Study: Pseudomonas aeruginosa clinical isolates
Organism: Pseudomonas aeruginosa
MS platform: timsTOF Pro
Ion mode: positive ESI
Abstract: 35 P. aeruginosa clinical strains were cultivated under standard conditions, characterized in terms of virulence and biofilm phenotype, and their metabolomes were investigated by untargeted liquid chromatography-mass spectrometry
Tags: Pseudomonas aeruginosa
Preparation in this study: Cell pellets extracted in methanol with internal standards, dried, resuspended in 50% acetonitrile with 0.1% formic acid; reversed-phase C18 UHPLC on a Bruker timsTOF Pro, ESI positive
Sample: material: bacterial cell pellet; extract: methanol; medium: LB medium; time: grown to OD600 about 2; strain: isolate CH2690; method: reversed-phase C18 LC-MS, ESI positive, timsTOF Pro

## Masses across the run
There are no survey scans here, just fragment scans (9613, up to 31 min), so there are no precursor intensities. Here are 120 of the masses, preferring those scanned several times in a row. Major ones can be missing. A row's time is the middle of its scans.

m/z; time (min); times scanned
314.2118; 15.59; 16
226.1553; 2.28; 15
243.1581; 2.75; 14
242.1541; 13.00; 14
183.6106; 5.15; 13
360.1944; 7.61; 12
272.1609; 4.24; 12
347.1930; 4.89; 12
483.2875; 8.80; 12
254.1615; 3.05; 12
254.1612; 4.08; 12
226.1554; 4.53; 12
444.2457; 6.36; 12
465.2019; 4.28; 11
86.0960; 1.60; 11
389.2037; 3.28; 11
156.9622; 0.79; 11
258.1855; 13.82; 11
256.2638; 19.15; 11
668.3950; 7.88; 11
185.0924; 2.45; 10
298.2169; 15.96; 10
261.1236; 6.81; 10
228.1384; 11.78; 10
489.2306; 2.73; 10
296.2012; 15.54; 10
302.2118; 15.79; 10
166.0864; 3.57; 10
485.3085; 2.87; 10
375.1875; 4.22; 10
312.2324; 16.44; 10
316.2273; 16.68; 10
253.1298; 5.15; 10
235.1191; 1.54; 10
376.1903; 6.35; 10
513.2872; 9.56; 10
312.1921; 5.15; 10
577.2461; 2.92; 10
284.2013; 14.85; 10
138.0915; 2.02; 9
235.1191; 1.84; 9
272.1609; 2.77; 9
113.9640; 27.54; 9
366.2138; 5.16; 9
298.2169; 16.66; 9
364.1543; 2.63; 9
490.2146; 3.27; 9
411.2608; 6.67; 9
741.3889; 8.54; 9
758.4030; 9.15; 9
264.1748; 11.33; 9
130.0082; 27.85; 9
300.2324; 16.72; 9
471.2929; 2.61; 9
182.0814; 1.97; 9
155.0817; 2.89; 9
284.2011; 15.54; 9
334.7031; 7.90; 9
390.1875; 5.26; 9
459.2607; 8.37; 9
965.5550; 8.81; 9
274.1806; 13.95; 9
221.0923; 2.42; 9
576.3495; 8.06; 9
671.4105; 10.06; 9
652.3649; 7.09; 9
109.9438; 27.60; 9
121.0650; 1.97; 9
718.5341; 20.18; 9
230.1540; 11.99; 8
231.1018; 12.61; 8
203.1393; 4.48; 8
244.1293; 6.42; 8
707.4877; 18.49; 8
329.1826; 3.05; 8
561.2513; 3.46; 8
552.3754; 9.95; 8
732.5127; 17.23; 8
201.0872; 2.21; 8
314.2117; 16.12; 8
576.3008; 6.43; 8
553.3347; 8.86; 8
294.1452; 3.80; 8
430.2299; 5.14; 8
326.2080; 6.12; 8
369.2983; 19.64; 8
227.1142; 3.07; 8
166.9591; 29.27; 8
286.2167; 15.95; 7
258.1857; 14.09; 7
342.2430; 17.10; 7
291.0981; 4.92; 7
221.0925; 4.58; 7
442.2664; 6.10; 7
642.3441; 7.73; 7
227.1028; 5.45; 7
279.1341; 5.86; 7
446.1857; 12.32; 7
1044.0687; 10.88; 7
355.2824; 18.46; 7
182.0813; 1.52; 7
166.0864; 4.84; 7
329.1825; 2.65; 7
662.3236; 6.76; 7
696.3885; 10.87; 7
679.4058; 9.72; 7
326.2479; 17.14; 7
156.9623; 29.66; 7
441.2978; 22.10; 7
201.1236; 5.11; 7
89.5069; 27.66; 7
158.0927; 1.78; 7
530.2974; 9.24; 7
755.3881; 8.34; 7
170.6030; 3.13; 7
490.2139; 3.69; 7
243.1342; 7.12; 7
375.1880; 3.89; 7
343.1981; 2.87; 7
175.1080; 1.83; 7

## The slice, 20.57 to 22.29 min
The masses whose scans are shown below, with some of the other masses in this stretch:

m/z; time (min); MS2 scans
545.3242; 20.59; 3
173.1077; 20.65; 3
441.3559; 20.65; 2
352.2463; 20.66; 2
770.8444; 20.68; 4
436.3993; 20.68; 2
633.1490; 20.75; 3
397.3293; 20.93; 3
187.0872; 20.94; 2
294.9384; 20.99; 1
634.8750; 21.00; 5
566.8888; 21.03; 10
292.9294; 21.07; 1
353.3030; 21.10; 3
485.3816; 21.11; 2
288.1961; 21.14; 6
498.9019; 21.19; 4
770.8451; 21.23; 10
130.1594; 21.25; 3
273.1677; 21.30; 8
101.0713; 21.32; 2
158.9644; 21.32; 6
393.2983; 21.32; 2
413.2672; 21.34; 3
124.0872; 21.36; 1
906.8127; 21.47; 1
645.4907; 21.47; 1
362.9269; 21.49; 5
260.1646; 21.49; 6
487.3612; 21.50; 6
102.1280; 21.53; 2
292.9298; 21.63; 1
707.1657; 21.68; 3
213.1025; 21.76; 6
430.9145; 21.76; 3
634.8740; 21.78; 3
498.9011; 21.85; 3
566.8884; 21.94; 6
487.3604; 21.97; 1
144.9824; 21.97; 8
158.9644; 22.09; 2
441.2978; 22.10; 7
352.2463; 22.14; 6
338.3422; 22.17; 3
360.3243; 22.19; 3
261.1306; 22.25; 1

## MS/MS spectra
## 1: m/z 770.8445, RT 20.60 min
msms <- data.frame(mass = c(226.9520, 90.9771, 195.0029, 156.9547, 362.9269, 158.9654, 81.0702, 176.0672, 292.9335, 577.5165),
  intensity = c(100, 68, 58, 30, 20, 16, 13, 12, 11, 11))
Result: Fragments with one fitting formula: 81.0702 C6H9+. No formula scored well. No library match.

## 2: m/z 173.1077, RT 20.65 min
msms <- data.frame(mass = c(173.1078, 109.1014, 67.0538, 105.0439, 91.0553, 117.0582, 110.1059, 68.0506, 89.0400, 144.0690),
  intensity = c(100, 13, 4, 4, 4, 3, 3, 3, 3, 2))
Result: Assigned ions: 105.0439 C6H5N2+, 67.0538 C5H7+. Ion formula probably C11H13N2+.

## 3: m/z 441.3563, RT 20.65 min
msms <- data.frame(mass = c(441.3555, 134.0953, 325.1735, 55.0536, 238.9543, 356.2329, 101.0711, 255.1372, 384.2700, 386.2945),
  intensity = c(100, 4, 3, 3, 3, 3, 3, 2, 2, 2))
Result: Ion formula probably C24H50NaO5+. This ion alone may not settle the call.

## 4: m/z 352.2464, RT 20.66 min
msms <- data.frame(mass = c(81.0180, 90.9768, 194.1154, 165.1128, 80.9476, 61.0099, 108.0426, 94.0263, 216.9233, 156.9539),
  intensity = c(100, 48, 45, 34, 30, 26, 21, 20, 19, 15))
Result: C18H35NNaO4+; most likely C18H35NO4 as [M+Na]+. No structure assigned. A better scan would help confirm this. (p = 0.72).
Ranked candidates for C18H35NO4 [M+Na]+:
- CCCCCCCCC1OOC(CCCCCCCC(N)=O)O1 (in silico): 14%
- not listed: 86%

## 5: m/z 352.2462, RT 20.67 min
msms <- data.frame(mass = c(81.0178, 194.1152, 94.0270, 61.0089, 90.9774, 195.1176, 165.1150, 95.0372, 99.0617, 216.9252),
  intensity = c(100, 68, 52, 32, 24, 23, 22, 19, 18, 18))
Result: C18H35NNaO4+; most likely C18H35NO4 as [M+Na]+. No structure assigned. A better scan would help confirm this. (p = 0.71).
Ranked candidates for C18H35NO4 [M+Na]+:
- CCCCCCCCC1OOC(CCCCCCCC(N)=O)O1 (in silico): 11%
- not listed: 89%

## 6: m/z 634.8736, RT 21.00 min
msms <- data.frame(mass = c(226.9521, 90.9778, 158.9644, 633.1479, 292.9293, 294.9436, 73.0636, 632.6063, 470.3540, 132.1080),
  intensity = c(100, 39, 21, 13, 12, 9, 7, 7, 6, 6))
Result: Reads as salt cluster ion. A better scan would help confirm this. (p = 0.78)

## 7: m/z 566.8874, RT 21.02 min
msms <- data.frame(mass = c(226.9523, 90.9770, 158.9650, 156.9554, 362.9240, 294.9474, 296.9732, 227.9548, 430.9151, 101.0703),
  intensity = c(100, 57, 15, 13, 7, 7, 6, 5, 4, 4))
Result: Reads as salt cluster ion. (p = 0.80)

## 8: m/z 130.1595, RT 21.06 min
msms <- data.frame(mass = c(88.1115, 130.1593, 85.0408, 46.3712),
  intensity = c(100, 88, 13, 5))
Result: Neutral losses: C3H6 to 88.1115. Ion formula probably C8H20N+. (p = 0.87) Class: Organonitrogen compounds. A better scan would help confirm this.

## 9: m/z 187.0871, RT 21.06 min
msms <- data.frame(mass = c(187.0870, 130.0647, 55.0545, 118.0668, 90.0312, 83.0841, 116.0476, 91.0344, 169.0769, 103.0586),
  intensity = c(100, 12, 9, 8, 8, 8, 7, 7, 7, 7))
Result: Neutral losses: H2O to 169.0769. Fragments: 169.0769 C11H9N2+, 130.0647 C9H8N+, 55.0545 C4H7+. C11H11N2O+; most likely C11H10N2O as [M+H]+. No structure assigned.

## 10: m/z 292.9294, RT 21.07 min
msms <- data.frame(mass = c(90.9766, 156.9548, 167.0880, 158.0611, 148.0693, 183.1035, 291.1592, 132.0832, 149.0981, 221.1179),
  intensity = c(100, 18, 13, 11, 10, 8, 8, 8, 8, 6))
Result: Reads as inorganic or metal-containing ion. A better scan would help confirm this. (p = 0.78)

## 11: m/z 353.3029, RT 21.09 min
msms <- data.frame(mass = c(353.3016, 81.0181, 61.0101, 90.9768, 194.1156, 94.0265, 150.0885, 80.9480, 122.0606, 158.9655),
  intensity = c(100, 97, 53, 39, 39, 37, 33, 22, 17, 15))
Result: Fragments with one fitting formula: 122.0606 C7H8NO+. No formula scored well. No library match.

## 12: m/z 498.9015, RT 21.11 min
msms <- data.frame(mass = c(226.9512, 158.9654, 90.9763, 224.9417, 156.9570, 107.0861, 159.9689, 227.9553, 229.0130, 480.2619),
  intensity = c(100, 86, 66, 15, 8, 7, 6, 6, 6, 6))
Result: Reads as salt cluster ion. (p = 0.96)

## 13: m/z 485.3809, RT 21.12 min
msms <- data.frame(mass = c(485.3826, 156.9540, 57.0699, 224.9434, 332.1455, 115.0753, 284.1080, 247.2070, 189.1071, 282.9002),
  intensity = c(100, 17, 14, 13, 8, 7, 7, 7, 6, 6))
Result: Fragments with one fitting formula: 115.0753 C6H11O2+, 57.0699 C4H9+. No formula scored well. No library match.

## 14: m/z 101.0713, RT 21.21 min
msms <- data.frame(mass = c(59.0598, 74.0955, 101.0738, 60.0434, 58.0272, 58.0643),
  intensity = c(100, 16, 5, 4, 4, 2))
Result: Neutral losses: C2H2O to 59.0598. C4H9N2O+; most likely C4H8N2O as [M+H]+. No structure assigned. (p = 0.82).
Ranked candidates for C4H8N2O [M+H]+:
- N-(1-aminoethylidene)acetamide, CC(=O)N=C(C)N: 20%
- N-(methyliminomethyl)acetamide, CN=CNC(C)=O: 5%
- not listed: 75%

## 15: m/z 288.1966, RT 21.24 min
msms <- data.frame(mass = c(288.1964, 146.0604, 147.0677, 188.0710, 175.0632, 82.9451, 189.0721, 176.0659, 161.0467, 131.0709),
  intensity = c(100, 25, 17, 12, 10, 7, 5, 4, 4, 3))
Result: The ion is C18H26NO2+. A better scan would help confirm this. (p = 0.92)

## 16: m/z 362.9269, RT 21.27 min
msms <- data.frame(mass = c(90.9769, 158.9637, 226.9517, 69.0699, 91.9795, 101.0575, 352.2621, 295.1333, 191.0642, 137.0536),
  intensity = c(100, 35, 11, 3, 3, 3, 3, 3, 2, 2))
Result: Reads as salt cluster ion. (p = 0.94)

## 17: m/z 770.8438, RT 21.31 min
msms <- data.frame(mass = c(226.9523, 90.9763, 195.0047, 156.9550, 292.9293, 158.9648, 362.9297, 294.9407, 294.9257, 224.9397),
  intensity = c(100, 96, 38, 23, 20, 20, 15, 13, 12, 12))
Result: Reads as salt cluster ion (C8H15O23P2Na10+). A better scan would help confirm this. (p = 0.71)

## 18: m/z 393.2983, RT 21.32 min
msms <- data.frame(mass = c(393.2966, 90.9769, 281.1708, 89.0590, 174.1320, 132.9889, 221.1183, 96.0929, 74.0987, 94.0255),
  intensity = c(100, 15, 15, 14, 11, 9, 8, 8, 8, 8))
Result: Ion formula probably C22H42NaO4+. A better scan would help confirm this.

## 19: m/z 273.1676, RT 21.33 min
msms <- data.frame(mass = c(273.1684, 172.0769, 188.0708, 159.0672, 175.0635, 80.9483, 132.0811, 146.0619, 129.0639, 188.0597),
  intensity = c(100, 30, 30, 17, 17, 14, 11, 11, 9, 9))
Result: Fragments with one fitting formula: 132.0811 C9H10N+. No formula scored well. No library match.

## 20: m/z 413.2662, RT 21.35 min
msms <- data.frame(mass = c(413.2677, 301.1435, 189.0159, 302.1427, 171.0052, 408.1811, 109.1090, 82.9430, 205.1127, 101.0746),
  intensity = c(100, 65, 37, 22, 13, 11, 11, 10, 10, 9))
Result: The ion is C24H38NaO4+.

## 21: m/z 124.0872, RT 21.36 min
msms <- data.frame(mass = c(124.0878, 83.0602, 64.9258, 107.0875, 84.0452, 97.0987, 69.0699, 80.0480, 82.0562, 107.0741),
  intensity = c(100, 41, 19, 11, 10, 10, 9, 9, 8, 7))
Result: Fragments: 83.0602 C4H7N2+, 69.0699 C5H9+. The ion is C6H10N3+.

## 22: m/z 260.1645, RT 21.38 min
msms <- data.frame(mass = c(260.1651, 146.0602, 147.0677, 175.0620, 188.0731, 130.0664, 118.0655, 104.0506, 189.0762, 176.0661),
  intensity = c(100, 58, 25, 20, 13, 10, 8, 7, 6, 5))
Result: Likely 2-heptyl-3-hydroxy-4(1H)-Quinolone, CCCCCCCc1nc2ccccc2c(O)c1O (C16H21NO2, [M+H]+). (p = 0.75). Class: Quinolines and derivatives. A better scan would help confirm this.
Ranked candidates for C16H21NO2 [M+H]+:
- 2-heptyl-3-hydroxy-4(1H)-Quinolone, CCCCCCCc1nc2ccccc2c(O)c1O: 75%
- not listed: 25%

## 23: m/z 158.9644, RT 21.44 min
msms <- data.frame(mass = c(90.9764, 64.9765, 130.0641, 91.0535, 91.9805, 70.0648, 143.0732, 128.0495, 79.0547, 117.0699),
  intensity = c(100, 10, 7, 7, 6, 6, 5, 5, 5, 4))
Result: Reads as salt cluster ion. A better scan would help confirm this. (p = 0.78)

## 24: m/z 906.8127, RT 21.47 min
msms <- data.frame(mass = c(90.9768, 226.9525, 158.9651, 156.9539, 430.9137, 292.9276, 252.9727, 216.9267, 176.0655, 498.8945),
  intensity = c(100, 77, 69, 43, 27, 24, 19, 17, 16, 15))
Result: No formula scored well. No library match.

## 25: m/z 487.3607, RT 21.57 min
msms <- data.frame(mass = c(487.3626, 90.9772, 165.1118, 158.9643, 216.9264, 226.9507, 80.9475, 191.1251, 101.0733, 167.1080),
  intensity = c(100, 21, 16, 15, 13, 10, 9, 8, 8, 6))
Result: No formula scored well. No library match.

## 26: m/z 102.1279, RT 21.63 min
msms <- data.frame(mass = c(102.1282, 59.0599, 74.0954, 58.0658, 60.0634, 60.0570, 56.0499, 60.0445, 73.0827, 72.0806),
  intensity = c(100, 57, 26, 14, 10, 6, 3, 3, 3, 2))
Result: Fragment formulas: 72.0806 C4H10N+, 58.0658 C3H8N+. The ion is C6H16N+.

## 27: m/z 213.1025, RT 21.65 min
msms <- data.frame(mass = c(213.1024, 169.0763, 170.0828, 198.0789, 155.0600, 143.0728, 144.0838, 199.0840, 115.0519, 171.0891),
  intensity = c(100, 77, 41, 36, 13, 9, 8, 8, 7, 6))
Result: C13H13N2O+; most likely C13H12N2O as [M+H]+. No structure assigned. A better scan would help confirm this. (p = 0.88).
Ranked candidates for C13H12N2O [M+H]+:
- Harmine, COc1ccc2c(c1)[nH]c1c(C)nccc12: 31%
- 6-Methoxyharman, COc1ccc2[nH]c3c(C)nccc3c2c1: 10%
- not listed: 59%

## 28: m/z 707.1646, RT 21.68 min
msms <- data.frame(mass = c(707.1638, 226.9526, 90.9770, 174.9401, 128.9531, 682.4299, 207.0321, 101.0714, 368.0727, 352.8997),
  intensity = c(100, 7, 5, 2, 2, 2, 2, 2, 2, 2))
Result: Fragments with one fitting formula: 101.0714 C4H9N2O+. No formula scored well. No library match.

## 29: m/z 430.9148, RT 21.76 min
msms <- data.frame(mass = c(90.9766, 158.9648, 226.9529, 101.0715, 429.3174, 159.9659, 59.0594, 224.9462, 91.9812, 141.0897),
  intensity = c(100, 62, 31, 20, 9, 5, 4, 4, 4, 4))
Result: Reads as salt cluster ion. (p = 0.84)

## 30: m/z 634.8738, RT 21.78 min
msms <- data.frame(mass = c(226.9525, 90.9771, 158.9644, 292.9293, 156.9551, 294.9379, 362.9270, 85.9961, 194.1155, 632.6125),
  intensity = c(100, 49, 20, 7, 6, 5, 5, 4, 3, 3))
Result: Reads as salt cluster ion. (p = 0.80)

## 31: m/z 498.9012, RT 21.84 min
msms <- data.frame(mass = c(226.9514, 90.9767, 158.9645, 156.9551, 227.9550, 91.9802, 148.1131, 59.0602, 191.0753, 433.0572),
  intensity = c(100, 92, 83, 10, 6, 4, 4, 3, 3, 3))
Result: Reads as salt cluster ion. (p = 0.96)

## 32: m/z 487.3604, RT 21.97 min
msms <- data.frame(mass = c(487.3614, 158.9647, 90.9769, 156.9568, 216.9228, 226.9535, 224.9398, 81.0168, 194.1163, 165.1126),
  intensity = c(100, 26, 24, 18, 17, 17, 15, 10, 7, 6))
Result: No formula scored well. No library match.

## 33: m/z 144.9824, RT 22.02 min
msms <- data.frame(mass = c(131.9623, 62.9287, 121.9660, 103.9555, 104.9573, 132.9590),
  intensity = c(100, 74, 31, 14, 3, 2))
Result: Reads as inorganic or metal-containing ion. (p = 0.80)

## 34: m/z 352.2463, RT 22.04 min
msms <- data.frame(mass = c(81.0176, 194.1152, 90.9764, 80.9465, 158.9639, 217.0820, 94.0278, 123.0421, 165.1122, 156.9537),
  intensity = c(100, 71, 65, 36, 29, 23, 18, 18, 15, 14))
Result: Ion formula probably C18H35NNaO4+. A better scan would help confirm this. Much of the strong signal is not assigned to this ion.

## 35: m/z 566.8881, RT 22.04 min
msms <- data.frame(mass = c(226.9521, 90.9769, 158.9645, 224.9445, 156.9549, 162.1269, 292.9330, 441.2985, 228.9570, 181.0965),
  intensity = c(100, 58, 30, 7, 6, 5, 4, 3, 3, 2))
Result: Reads as salt cluster ion. (p = 0.80)

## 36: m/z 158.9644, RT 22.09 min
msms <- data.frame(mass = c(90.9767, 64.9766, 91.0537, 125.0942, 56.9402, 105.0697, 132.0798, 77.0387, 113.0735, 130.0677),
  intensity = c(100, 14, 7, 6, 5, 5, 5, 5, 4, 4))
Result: Reads as salt cluster ion. (p = 0.80)

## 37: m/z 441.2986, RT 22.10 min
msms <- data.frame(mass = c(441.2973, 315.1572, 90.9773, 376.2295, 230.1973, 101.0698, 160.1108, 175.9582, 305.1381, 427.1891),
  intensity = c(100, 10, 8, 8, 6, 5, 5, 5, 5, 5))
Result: Ion formula probably C26H42NaO4+. A better scan would help confirm this.

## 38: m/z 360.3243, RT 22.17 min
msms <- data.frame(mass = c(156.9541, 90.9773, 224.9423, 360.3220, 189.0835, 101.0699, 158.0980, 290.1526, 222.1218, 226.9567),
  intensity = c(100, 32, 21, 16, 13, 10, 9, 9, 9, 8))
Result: The ion is C22H43NNaO+. This ion alone may not settle the call. Much of the strong signal is not assigned to this ion.

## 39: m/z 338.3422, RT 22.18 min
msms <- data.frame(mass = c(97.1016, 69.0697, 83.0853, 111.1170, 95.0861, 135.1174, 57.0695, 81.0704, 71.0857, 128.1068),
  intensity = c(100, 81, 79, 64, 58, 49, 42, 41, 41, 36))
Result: Assigned product ions: 111.1170 C8H15+, 97.1016 C7H13+, 83.0853 C6H11+, 69.0697 C5H9+. [M+H]+ of FA 22:1 amide, C22H43NO; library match, given at the level the spectrum supports. Double-bond position and branching are not determined.

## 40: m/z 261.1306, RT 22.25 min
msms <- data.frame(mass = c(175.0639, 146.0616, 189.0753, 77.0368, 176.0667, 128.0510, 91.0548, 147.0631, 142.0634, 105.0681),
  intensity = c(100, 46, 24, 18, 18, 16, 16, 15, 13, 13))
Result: Fragments with one fitting formula: 91.0548 C7H7+. Often a marker: 91.0548 (benzyl or tropylium); isomers are possible. No formula scored well. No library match.

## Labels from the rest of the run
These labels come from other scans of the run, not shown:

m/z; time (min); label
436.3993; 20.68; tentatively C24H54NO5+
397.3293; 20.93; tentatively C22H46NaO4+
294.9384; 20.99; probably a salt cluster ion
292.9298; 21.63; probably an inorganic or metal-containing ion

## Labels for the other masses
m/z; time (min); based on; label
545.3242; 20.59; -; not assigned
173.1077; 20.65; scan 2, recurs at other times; tentatively C11H13N2+ (perhaps background, or a peak's tail)
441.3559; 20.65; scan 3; tentatively C24H50NaO5+
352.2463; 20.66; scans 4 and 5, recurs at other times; probably C18H35NO4 [M+Na]+ (perhaps background, or a peak's tail)
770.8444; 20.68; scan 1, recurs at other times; not assigned (perhaps background, or a peak's tail)
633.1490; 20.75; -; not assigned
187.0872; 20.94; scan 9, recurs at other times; probably C11H10N2O [M+H]+ (perhaps background, or a peak's tail)
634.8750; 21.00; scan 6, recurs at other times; probably a salt cluster ion (perhaps background, or a peak's tail)
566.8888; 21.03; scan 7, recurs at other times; probably a salt cluster ion (perhaps background, or a peak's tail)
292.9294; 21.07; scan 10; probably an inorganic or metal-containing ion
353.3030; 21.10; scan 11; not assigned
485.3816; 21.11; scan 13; not assigned
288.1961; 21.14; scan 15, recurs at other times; probably C18H26NO2+ (perhaps background, or a peak's tail)
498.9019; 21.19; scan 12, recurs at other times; probably a salt cluster ion (perhaps background, or a peak's tail)
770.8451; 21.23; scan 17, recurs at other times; probably a salt cluster ion (perhaps background, or a peak's tail)
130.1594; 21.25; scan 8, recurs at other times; tentatively C8H20N+ (perhaps background, or a peak's tail)
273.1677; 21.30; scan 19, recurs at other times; not assigned (perhaps background, or a peak's tail)
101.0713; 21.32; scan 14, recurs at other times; probably C4H8N2O [M+H]+ (perhaps background, or a peak's tail)
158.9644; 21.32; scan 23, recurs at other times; probably a salt cluster ion (perhaps background, or a peak's tail)
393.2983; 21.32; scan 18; tentatively C22H42NaO4+
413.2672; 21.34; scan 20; probably C24H38NaO4+
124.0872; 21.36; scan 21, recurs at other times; probably C6H10N3+ (perhaps background, or a peak's tail)
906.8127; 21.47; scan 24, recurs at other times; not assigned (perhaps background, or a peak's tail)
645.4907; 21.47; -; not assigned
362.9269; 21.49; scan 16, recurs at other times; probably a salt cluster ion (perhaps background, or a peak's tail)
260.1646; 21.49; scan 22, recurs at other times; likely 2-heptyl-3-hydroxy-4(1H)-Quinolone, C16H21NO2 [M+H]+ (perhaps background, or a peak's tail)
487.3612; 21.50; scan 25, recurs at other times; not assigned (perhaps background, or a peak's tail)
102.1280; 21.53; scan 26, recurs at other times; probably C6H16N+ (perhaps background, or a peak's tail)
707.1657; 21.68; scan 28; not assigned
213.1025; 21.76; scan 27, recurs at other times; probably C13H12N2O [M+H]+ (perhaps background, or a peak's tail)
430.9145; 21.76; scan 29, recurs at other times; probably a salt cluster ion (perhaps background, or a peak's tail)
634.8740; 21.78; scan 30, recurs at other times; probably a salt cluster ion (perhaps background, or a peak's tail)
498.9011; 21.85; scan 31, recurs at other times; probably a salt cluster ion (perhaps background, or a peak's tail)
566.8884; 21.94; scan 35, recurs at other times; probably a salt cluster ion (perhaps background, or a peak's tail)
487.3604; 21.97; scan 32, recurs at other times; not assigned (perhaps background, or a peak's tail)
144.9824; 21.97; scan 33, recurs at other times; probably an inorganic or metal-containing ion (perhaps background, or a peak's tail)
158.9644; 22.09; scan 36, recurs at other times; probably a salt cluster ion (perhaps background, or a peak's tail)
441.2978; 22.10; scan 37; tentatively C26H42NaO4+
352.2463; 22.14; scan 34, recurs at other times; tentatively C18H35NNaO4+ (the spectrum may be mixed) (perhaps background, or a peak's tail)
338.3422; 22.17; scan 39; putatively FA 22:1 amide, C22H43NO [M+H]+, usually a lab contaminant
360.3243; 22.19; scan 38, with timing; probably [M+Na]+ of the molecule that gives 338.3422 (putatively FA 22:1 amide), usually a lab contaminant
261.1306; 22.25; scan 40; not assigned

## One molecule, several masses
- At 22.17 min, 2 masses probably come from one molecule, putatively FA 22:1 amide (C22H43NO), usually a lab contaminant: 338.3422 [M+H]+ and 360.3243 [M+Na]+.